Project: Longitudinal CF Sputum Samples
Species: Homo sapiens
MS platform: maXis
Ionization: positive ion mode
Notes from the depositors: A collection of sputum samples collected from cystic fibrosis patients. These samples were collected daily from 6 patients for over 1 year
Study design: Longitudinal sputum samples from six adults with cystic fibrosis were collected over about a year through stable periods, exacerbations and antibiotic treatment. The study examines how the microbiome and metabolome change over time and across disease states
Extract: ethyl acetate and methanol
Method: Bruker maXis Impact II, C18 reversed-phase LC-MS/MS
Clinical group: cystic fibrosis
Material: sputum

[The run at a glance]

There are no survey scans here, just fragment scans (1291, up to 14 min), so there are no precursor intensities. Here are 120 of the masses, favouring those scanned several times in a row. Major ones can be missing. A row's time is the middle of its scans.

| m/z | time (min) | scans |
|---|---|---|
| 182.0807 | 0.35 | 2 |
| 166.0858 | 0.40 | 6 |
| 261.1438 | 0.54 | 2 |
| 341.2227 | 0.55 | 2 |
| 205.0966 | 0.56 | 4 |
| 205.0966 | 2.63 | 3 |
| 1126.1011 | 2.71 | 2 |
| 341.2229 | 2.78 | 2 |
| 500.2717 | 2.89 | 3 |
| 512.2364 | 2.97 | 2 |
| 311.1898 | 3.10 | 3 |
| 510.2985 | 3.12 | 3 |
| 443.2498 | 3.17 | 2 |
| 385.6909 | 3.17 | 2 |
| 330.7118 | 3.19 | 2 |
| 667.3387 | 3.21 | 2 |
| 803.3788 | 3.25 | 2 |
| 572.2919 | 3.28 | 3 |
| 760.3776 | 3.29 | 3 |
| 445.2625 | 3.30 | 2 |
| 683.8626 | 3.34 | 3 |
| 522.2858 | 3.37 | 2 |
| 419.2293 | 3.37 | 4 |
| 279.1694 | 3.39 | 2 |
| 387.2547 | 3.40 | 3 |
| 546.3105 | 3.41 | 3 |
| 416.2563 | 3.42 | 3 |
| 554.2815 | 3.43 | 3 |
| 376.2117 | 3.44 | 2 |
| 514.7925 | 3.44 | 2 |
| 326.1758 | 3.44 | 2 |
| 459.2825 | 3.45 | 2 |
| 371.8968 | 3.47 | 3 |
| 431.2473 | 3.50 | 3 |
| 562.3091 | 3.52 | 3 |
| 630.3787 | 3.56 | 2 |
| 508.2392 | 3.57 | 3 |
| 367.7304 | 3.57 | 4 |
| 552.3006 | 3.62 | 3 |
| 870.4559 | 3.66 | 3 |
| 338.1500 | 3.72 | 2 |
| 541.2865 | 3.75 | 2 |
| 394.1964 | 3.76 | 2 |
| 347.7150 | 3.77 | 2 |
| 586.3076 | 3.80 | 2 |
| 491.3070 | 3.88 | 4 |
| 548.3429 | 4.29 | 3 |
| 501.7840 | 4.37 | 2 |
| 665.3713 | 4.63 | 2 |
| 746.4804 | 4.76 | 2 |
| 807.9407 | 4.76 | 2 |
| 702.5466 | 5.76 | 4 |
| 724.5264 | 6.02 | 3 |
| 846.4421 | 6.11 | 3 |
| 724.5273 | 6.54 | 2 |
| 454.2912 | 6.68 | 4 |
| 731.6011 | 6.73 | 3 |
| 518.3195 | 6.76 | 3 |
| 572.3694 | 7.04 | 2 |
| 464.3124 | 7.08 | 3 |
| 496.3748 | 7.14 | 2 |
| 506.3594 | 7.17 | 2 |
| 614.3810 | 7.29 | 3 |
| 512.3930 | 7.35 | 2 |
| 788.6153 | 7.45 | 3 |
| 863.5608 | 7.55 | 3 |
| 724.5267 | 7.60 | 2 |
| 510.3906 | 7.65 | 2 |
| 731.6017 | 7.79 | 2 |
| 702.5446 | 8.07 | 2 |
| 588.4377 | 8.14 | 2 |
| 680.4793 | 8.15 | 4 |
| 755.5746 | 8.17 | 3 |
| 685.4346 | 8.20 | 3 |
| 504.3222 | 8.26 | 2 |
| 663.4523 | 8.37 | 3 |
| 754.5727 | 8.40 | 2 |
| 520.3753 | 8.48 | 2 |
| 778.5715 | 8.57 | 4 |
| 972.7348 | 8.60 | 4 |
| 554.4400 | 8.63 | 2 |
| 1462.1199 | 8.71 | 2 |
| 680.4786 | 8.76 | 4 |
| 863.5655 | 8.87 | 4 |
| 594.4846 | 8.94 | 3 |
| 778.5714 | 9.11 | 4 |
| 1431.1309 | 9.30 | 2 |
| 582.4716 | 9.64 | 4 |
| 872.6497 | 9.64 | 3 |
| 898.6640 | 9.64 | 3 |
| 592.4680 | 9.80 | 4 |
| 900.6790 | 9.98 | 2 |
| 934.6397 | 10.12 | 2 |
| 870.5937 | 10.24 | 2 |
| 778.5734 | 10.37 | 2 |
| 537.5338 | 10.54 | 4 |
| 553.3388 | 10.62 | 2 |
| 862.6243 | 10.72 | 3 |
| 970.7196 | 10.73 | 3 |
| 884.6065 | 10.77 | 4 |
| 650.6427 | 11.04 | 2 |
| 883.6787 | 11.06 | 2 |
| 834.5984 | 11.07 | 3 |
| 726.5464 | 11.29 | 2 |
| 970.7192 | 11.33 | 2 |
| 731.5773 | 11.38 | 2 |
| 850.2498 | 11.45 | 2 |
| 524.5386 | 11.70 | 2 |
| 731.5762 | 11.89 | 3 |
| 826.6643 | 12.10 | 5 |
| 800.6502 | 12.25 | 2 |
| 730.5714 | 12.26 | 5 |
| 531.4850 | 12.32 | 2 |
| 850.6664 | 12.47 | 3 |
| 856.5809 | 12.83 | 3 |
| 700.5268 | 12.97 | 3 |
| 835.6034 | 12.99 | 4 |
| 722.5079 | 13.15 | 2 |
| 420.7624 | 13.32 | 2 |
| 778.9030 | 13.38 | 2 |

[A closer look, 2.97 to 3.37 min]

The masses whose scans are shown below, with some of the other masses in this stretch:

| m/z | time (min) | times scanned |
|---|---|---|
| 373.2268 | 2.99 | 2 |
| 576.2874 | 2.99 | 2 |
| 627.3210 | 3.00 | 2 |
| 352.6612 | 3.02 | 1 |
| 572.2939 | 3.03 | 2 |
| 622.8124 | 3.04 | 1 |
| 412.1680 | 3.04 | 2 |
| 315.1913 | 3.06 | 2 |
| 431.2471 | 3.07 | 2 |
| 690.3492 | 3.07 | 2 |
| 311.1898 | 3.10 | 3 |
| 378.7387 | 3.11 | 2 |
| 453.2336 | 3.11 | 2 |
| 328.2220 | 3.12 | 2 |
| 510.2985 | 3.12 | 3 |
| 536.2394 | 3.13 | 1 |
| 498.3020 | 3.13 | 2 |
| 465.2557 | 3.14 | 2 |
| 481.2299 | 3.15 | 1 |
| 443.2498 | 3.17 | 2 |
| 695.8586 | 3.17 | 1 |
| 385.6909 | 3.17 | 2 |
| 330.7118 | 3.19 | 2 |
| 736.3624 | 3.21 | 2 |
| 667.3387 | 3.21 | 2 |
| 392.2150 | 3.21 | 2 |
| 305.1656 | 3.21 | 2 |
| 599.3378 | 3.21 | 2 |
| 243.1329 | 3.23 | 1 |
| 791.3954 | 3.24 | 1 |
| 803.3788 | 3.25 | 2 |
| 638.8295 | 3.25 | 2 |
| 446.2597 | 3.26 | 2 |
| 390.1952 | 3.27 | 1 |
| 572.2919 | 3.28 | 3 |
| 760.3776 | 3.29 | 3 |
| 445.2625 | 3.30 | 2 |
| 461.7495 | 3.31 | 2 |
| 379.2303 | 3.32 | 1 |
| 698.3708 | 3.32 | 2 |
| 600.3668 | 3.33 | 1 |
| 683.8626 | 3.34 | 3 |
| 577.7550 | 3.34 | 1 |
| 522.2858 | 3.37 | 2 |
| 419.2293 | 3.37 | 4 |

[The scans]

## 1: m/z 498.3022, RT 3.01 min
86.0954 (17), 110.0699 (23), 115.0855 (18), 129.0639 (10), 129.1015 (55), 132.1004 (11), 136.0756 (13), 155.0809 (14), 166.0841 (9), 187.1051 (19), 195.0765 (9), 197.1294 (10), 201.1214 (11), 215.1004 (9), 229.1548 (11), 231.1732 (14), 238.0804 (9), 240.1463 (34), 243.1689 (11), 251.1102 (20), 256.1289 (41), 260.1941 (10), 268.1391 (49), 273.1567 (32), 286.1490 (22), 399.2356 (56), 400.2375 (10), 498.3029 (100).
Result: Ion C22H40N7O6+, likely [M+H]+ of C22H39N7O6; structure open. A better scan would help confirm this. (p = 0.91).
Structure candidates for C22H39N7O6 [M+H]+, most likely first: CC(C)CC(NC(=O)C(CCCNC(=N)N)NC(=O)C1CCC(=O)N1)C(=O)NC(C(=O)O)C(C)C (in silico), p=11% | CCC(C)C(NC(=O)C(CCCNC(=N)N)NC(=O)C1CCC(=O)N1)C(=O)NC(C(=O)O)C(C)C (in silico), p=4% | none of these, p=85%
Peak formulas, by exact mass: 86.0954 C5H12N+ | 115.0855 C5H11N2O+ | 129.1015 C6H13N2O+ | 136.0756 C8H10NO+ | 155.0809 C7H11N2O2+ | 195.0765 C9H11N2O3+ | 215.1004 C7H13N5O3+• | 229.1548 C11H21N2O3+ | 231.1732 C16H23O+ | 238.0804 C8H10N6O3+• | 240.1463 C12H20N2O3+• | 243.1689 C12H23N2O3+ | 268.1391 C11H18N5O3+ | 498.3029 C22H40N7O6+ (precursor)

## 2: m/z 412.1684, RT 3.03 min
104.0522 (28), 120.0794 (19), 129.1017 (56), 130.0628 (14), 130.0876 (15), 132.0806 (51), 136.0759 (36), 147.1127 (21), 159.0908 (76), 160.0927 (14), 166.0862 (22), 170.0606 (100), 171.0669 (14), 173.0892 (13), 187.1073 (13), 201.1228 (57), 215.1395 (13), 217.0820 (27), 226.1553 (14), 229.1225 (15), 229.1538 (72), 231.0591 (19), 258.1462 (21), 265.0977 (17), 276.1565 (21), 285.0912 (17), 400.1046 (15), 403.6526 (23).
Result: By mass alone: 166.0862 C9H12NO2+, 159.0908 C10H11N2+, 147.1127 C6H15N2O2+, 136.0759 C8H10NO+, 132.0806 C9H10N+, 129.1017 C6H13N2O+. Commonly read as 159.0908 (tryptophan immonium), 136.0759 (tyrosine immonium), though other structures fit.

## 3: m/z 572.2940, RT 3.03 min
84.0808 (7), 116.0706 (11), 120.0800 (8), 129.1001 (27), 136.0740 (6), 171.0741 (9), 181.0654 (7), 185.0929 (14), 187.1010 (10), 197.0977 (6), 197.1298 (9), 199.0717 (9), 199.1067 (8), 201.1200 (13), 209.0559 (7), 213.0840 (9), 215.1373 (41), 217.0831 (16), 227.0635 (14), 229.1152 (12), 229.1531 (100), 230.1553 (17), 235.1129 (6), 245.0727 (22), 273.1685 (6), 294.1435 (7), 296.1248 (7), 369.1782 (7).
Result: By mass alone: 120.0800 C8H10N+, 116.0706 C5H10NO2+, 84.0808 C5H10N+.

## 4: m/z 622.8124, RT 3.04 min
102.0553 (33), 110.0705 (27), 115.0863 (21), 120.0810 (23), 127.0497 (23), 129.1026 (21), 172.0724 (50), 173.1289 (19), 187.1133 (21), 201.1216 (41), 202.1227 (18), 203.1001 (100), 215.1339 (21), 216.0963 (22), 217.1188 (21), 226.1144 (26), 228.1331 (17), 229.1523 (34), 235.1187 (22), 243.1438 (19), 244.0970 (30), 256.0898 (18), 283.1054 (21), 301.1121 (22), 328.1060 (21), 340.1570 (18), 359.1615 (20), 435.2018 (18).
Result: By mass alone: 127.0497 C5H7N2O2+, 120.0810 C8H10N+, 115.0863 C5H11N2O+, 110.0705 C5H8N3+, 102.0553 C4H8NO2+. Commonly read as 120.0810 (phenylalanine immonium), 110.0705 (histidine immonium), though other structures fit.

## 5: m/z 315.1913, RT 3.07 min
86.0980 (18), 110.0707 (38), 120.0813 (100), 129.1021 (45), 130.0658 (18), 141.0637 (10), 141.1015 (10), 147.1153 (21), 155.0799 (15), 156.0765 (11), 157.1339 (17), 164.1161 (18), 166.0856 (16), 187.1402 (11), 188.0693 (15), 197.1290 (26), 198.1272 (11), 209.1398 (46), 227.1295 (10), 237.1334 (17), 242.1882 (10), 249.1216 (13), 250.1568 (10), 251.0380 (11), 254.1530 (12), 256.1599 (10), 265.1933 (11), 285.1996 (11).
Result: Ion formula probably C15H27N2O5+. A better scan would help confirm this.

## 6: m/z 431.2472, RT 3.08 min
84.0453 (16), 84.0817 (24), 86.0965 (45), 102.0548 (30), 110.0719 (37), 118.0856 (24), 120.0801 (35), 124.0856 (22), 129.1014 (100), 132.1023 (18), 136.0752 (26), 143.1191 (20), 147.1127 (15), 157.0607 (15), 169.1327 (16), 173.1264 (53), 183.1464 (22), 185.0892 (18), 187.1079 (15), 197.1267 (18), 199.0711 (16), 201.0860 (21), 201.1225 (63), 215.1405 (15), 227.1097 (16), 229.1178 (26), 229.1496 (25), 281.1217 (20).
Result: By mass alone: 157.0607 C6H9N2O3+, 147.1127 C6H15N2O2+, 136.0752 C8H10NO+, 120.0801 C8H10N+, 118.0856 C5H12NO2+, 102.0548 C4H8NO2+, 86.0965 C5H12N+. Commonly read as 136.0752 (tyrosine immonium), 120.0801 (phenylalanine immonium), 86.0965 (leucine or isoleucine immonium), though other structures fit.

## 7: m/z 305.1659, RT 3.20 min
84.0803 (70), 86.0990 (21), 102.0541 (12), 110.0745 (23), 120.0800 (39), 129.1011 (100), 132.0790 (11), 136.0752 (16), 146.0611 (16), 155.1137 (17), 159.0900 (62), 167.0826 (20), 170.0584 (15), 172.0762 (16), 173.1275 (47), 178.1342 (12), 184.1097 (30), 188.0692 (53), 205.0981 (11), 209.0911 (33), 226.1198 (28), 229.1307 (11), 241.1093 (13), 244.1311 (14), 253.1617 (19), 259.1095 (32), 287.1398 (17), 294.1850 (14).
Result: By mass alone: 136.0752 C8H10NO+, 120.0800 C8H10N+, 84.0803 C5H10N+. Commonly read as 136.0752 (tyrosine immonium), 120.0800 (phenylalanine immonium), 84.0803 (lysine or pipecolate immonium), though other structures fit.

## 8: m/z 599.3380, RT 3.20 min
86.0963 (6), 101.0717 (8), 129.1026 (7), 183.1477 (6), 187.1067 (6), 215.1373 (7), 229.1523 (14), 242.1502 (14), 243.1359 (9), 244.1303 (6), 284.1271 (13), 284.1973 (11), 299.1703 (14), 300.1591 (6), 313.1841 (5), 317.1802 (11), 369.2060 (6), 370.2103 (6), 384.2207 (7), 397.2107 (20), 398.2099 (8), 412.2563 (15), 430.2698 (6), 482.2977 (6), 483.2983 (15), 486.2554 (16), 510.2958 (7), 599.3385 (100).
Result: Ion C27H47N6O9+, likely [M+H]+ of C27H46N6O9; structure open. A better scan would help confirm this. (p = 0.75).
Peak formulas, by exact mass: 86.0963 C5H12N+ | 101.0717 C4H9N2O+ | 129.1026 C6H13N2O+ | 187.1067 C8H15N2O3+ | 242.1502 C11H20N3O3+ | 243.1359 C14H17N3O+• | 284.1271 C17H18NO3+ | 300.1591 C18H22NO3+ | 313.1841 C13H29O8+ | 317.1802 C13H25N4O5+ | 370.2103 C18H30N2O6+• | 412.2563 C21H36N2O6+• | 430.2698 C24H36N3O4+ | 486.2554 C21H36N5O8+

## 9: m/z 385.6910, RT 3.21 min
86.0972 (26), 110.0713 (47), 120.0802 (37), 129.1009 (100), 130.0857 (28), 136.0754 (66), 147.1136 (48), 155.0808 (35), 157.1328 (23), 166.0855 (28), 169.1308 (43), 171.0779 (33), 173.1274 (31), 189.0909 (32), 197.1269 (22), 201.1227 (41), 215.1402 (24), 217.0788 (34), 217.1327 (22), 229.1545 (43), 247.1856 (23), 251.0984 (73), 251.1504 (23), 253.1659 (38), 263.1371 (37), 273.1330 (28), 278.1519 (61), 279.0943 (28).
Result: By mass alone: 157.1328 C8H17N2O+, 155.0808 C7H11N2O2+, 136.0754 C8H10NO+, 130.0857 C6H12NO2+, 120.0802 C8H10N+, 110.0713 C5H8N3+. Commonly read as 136.0754 (tyrosine immonium), 120.0802 (phenylalanine immonium), 110.0713 (histidine immonium), though other structures fit.

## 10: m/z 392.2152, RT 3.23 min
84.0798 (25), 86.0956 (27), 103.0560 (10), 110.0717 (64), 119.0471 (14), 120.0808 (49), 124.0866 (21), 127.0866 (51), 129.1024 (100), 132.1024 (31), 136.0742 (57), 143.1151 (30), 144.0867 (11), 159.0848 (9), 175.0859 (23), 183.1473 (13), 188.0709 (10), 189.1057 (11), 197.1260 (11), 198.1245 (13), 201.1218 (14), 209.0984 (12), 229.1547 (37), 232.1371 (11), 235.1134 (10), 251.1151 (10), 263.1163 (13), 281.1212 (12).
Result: Ion C20H30N3O5+, likely [M+H]+ of C20H29N3O5; structure open. A better scan would help confirm this. (p = 0.72).
Structure candidates for C20H29N3O5 [M+H]+, most likely first: Tyr-Pro-Ile, CCC(C)C(NC(=O)C1CCCN1C(=O)C(N)Cc1ccc(O)cc1)C(=O)O, p=15% | Tyr-Pro-Leu, CC(C)CC(NC(=O)C1CCCN1C(=O)C(N)Cc1ccc(O)cc1)C(=O)O, p=8% | none of these, p=77%
Peak formulas, by exact mass: 84.0798 C5H10N+ | 86.0956 C5H12N+ | 110.0717 C5H8N3+ | 119.0471 C6H5N3+• | 120.0808 C8H10N+ | 124.0866 C6H10N3+ | 127.0866 C6H11N2O+ | 129.1024 C6H13N2O+ | 132.1024 C6H14NO2+ | 175.0859 C10H11N2O+ | 188.0709 C11H10NO2+ | 229.1547 C11H21N2O3+ | 251.1151 C13H17NO4+• | 263.1163 C17H15N2O+

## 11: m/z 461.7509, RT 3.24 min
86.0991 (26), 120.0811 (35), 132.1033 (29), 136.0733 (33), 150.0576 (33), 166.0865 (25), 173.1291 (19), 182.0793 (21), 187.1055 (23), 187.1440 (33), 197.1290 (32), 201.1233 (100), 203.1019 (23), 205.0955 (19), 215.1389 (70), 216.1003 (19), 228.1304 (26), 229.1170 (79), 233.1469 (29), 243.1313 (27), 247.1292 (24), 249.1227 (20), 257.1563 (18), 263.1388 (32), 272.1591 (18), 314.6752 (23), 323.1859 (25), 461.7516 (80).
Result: By mass alone: 120.0811 C8H10N+. Commonly read as 120.0811 (phenylalanine immonium), though other structures fit.

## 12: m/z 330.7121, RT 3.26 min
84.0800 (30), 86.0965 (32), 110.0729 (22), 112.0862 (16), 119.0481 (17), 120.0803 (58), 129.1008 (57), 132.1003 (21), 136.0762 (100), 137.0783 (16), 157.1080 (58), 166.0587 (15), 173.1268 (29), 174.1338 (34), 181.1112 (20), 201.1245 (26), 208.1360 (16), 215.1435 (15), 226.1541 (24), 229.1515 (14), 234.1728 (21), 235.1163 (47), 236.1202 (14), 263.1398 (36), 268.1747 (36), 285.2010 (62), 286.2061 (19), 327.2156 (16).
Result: By mass alone: 120.0803 C8H10N+, 112.0862 C5H10N3+, 86.0965 C5H12N+. Commonly read as 120.0803 (phenylalanine immonium), 86.0965 (leucine or isoleucine immonium), though other structures fit.

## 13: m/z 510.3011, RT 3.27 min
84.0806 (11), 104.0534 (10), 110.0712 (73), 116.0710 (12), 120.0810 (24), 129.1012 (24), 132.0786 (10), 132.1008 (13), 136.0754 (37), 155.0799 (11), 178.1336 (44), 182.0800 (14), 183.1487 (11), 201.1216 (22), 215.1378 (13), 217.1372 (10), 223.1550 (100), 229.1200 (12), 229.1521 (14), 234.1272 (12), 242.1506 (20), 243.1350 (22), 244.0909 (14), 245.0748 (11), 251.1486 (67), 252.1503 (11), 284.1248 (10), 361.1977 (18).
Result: Ion C23H40N7O6+, likely [M+H]+ of C23H39N7O6; structure open. (p = 0.84).
Peak formulas, by exact mass: 84.0806 C5H10N+ | 110.0712 C5H8N3+ | 116.0710 C5H10NO2+ | 120.0810 C8H10N+ | 129.1012 C6H13N2O+ | 132.1008 C6H14NO2+ | 136.0754 C8H10NO+ | 155.0799 C5H9N5O+• | 178.1336 C10H16N3+ | 182.0800 C9H12NO3+ | 183.1487 C10H19N2O+ | 215.1378 C10H19N2O3+ | 223.1550 C11H19N4O+ | 229.1200 C11H13N6+ | 234.1272 C17H16N+ | 243.1350 C12H15N6+ | 244.0909 C7H12N6O4+• | 245.0748 C7H11N5O5+• | 251.1486 C11H23O6+ | 284.1248 C14H20O6+• | 361.1977 C17H25N6O3+

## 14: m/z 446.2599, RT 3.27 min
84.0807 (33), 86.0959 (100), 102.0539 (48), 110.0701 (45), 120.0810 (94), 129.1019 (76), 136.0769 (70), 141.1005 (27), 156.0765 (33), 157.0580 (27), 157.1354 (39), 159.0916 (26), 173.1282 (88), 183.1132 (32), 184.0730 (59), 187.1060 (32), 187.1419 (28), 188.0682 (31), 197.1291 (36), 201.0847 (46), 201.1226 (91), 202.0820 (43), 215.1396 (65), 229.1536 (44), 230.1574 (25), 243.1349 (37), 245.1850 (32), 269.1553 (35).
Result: By mass alone: 173.1282 C8H17N2O2+, 159.0916 C10H11N2+, 156.0765 C6H10N3O2+, 129.1019 C6H13N2O+, 120.0810 C8H10N+, 86.0959 C5H12N+, 84.0807 C5H10N+. Commonly read as 159.0916 (tryptophan immonium), 120.0810 (phenylalanine immonium), 84.0807 (lysine or pipecolate immonium), though other structures fit.

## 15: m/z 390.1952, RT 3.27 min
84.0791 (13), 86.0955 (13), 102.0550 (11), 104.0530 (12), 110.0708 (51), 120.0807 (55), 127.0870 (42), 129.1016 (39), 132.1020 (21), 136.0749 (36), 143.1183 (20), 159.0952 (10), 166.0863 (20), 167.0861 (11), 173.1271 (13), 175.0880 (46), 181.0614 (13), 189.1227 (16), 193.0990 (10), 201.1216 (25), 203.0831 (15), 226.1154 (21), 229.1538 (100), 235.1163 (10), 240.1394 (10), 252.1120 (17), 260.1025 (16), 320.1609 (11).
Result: By mass alone: 166.0863 C9H12NO2+, 132.1020 C6H14NO2+, 129.1016 C6H13N2O+, 120.0807 C8H10N+, 110.0708 C5H8N3+, 102.0550 C4H8NO2+. Commonly read as 120.0807 (phenylalanine immonium), 110.0708 (histidine immonium), though other structures fit.

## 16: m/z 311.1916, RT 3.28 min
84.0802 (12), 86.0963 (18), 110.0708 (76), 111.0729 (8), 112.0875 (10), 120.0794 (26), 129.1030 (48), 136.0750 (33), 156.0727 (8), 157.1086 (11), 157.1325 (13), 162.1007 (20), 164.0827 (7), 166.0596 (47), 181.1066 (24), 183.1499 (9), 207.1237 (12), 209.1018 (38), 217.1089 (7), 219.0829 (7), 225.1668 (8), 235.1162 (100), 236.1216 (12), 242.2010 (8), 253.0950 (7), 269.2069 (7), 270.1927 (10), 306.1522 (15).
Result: By mass alone: 110.0708 C5H8N3+, 86.0963 C5H12N+, 84.0802 C5H10N+. Commonly read as 110.0708 (histidine immonium), 86.0963 (leucine or isoleucine immonium), though other structures fit.

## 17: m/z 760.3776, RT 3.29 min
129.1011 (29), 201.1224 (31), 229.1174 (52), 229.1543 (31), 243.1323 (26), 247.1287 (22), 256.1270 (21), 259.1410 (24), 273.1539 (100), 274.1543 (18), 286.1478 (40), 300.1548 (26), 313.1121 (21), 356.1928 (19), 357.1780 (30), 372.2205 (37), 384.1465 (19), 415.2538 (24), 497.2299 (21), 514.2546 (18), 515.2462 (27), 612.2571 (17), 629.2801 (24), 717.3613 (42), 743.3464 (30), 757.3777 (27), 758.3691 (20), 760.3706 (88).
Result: Unknown.

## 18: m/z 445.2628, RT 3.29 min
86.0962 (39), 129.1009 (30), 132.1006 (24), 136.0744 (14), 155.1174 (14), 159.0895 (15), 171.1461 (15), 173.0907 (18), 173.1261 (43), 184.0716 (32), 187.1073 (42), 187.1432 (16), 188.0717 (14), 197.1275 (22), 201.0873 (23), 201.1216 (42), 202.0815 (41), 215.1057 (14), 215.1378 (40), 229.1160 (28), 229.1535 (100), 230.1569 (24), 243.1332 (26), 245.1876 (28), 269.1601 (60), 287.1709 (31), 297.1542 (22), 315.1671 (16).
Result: By mass alone: 155.1174 C8H15N2O+, 86.0962 C5H12N+.

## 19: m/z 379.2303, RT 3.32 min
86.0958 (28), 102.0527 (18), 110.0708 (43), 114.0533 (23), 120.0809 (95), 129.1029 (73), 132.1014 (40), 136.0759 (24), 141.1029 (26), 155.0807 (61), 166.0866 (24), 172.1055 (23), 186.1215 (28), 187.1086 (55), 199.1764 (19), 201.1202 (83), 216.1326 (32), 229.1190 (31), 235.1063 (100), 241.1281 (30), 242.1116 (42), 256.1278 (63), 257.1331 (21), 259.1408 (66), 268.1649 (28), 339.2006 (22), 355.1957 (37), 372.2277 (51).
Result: By mass alone: 155.0807 C7H11N2O2+, 136.0759 C8H10NO+, 132.1014 C6H14NO2+, 120.0809 C8H10N+, 110.0708 C5H8N3+, 86.0958 C5H12N+. Commonly read as 136.0759 (tyrosine immonium), 120.0809 (phenylalanine immonium), 110.0708 (histidine immonium), though other structures fit.

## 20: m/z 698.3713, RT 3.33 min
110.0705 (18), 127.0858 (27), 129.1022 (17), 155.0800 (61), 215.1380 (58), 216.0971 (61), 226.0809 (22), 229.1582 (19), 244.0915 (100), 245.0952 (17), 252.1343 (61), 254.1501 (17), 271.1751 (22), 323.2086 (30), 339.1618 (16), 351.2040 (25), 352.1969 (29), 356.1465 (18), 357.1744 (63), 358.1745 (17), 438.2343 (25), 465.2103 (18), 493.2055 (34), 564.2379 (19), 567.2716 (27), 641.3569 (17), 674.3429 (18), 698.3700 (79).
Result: Ion formula probably C31H52N7O11+. A better scan would help confirm this. (p = 0.74).
Peak formulas, by exact mass: 110.0705 C5H8N3+ | 127.0858 C6H11N2O+ | 129.1022 C6H13N2O+ | 155.0800 C5H9N5O+• | 215.1380 C10H19N2O3+ | 216.0971 C8H14N3O4+ | 226.0809 C9H12N3O4+ | 229.1582 C16H21O+ | 244.0915 C9H14N3O5+ | 252.1343 C12H18N3O3+ | 254.1501 C12H20N3O3+ | 271.1751 C12H23N4O3+ | 339.1618 C10H23N6O7+ | 356.1465 C16H18N7O3+ | 357.1744 C14H29O10+ | 358.1745 C19H24N3O4+ | 438.2343 C20H32N5O6+ | 465.2103 C24H33O9+ | 493.2055 C25H33O10+ | 698.3700 C31H52N7O11+ (precursor)

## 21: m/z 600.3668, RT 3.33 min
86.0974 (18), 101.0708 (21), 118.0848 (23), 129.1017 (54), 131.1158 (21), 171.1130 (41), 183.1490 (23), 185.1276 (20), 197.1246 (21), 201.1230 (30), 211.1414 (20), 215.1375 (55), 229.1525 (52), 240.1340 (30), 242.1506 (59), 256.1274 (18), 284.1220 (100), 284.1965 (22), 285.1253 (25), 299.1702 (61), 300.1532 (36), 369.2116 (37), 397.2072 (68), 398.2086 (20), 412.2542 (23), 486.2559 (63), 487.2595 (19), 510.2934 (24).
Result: By mass alone: 171.1130 C8H15N2O2+, 129.1017 C6H13N2O+, 101.0708 C4H9N2O+.

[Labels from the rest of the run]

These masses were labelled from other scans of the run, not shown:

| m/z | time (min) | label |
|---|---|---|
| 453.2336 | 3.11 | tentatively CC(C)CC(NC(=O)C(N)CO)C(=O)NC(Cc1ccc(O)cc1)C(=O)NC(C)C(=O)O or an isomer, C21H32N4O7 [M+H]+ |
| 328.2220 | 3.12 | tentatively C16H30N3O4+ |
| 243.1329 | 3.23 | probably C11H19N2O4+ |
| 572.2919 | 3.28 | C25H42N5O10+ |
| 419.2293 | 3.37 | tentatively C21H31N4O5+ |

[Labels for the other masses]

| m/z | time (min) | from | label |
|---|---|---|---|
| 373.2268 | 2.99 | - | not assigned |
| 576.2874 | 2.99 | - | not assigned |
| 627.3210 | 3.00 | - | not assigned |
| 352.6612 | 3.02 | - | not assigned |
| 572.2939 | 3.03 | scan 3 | not assigned |
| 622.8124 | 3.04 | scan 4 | not assigned |
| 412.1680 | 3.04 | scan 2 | not assigned |
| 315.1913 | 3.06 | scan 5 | tentatively C15H27N2O5+ |
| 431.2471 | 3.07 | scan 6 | not assigned |
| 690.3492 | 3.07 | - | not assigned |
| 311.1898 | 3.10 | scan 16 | not assigned |
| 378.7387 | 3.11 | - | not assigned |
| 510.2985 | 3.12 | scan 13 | probably C23H39N7O6 [M+H]+ |
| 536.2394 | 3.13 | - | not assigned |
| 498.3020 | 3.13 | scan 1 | probably C22H39N7O6 [M+H]+ |
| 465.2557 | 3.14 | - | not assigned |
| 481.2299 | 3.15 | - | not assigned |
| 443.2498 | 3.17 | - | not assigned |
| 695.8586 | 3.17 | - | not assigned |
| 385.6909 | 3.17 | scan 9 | not assigned |
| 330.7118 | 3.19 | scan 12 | not assigned |
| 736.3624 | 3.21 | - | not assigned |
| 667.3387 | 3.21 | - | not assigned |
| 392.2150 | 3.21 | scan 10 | probably C20H29N3O5 [M+H]+ |
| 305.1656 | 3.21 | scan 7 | not assigned |
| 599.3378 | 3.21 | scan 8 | probably C27H46N6O9 [M+H]+ |
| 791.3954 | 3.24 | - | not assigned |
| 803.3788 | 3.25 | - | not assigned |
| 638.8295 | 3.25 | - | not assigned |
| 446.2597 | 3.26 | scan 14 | not assigned |
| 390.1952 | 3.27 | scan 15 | not assigned |
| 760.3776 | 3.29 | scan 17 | not assigned |
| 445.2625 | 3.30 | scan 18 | not assigned |
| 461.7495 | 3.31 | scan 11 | not assigned |
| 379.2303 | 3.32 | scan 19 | not assigned |
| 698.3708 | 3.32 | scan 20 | tentatively C31H52N7O11+ |
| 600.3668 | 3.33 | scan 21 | not assigned |
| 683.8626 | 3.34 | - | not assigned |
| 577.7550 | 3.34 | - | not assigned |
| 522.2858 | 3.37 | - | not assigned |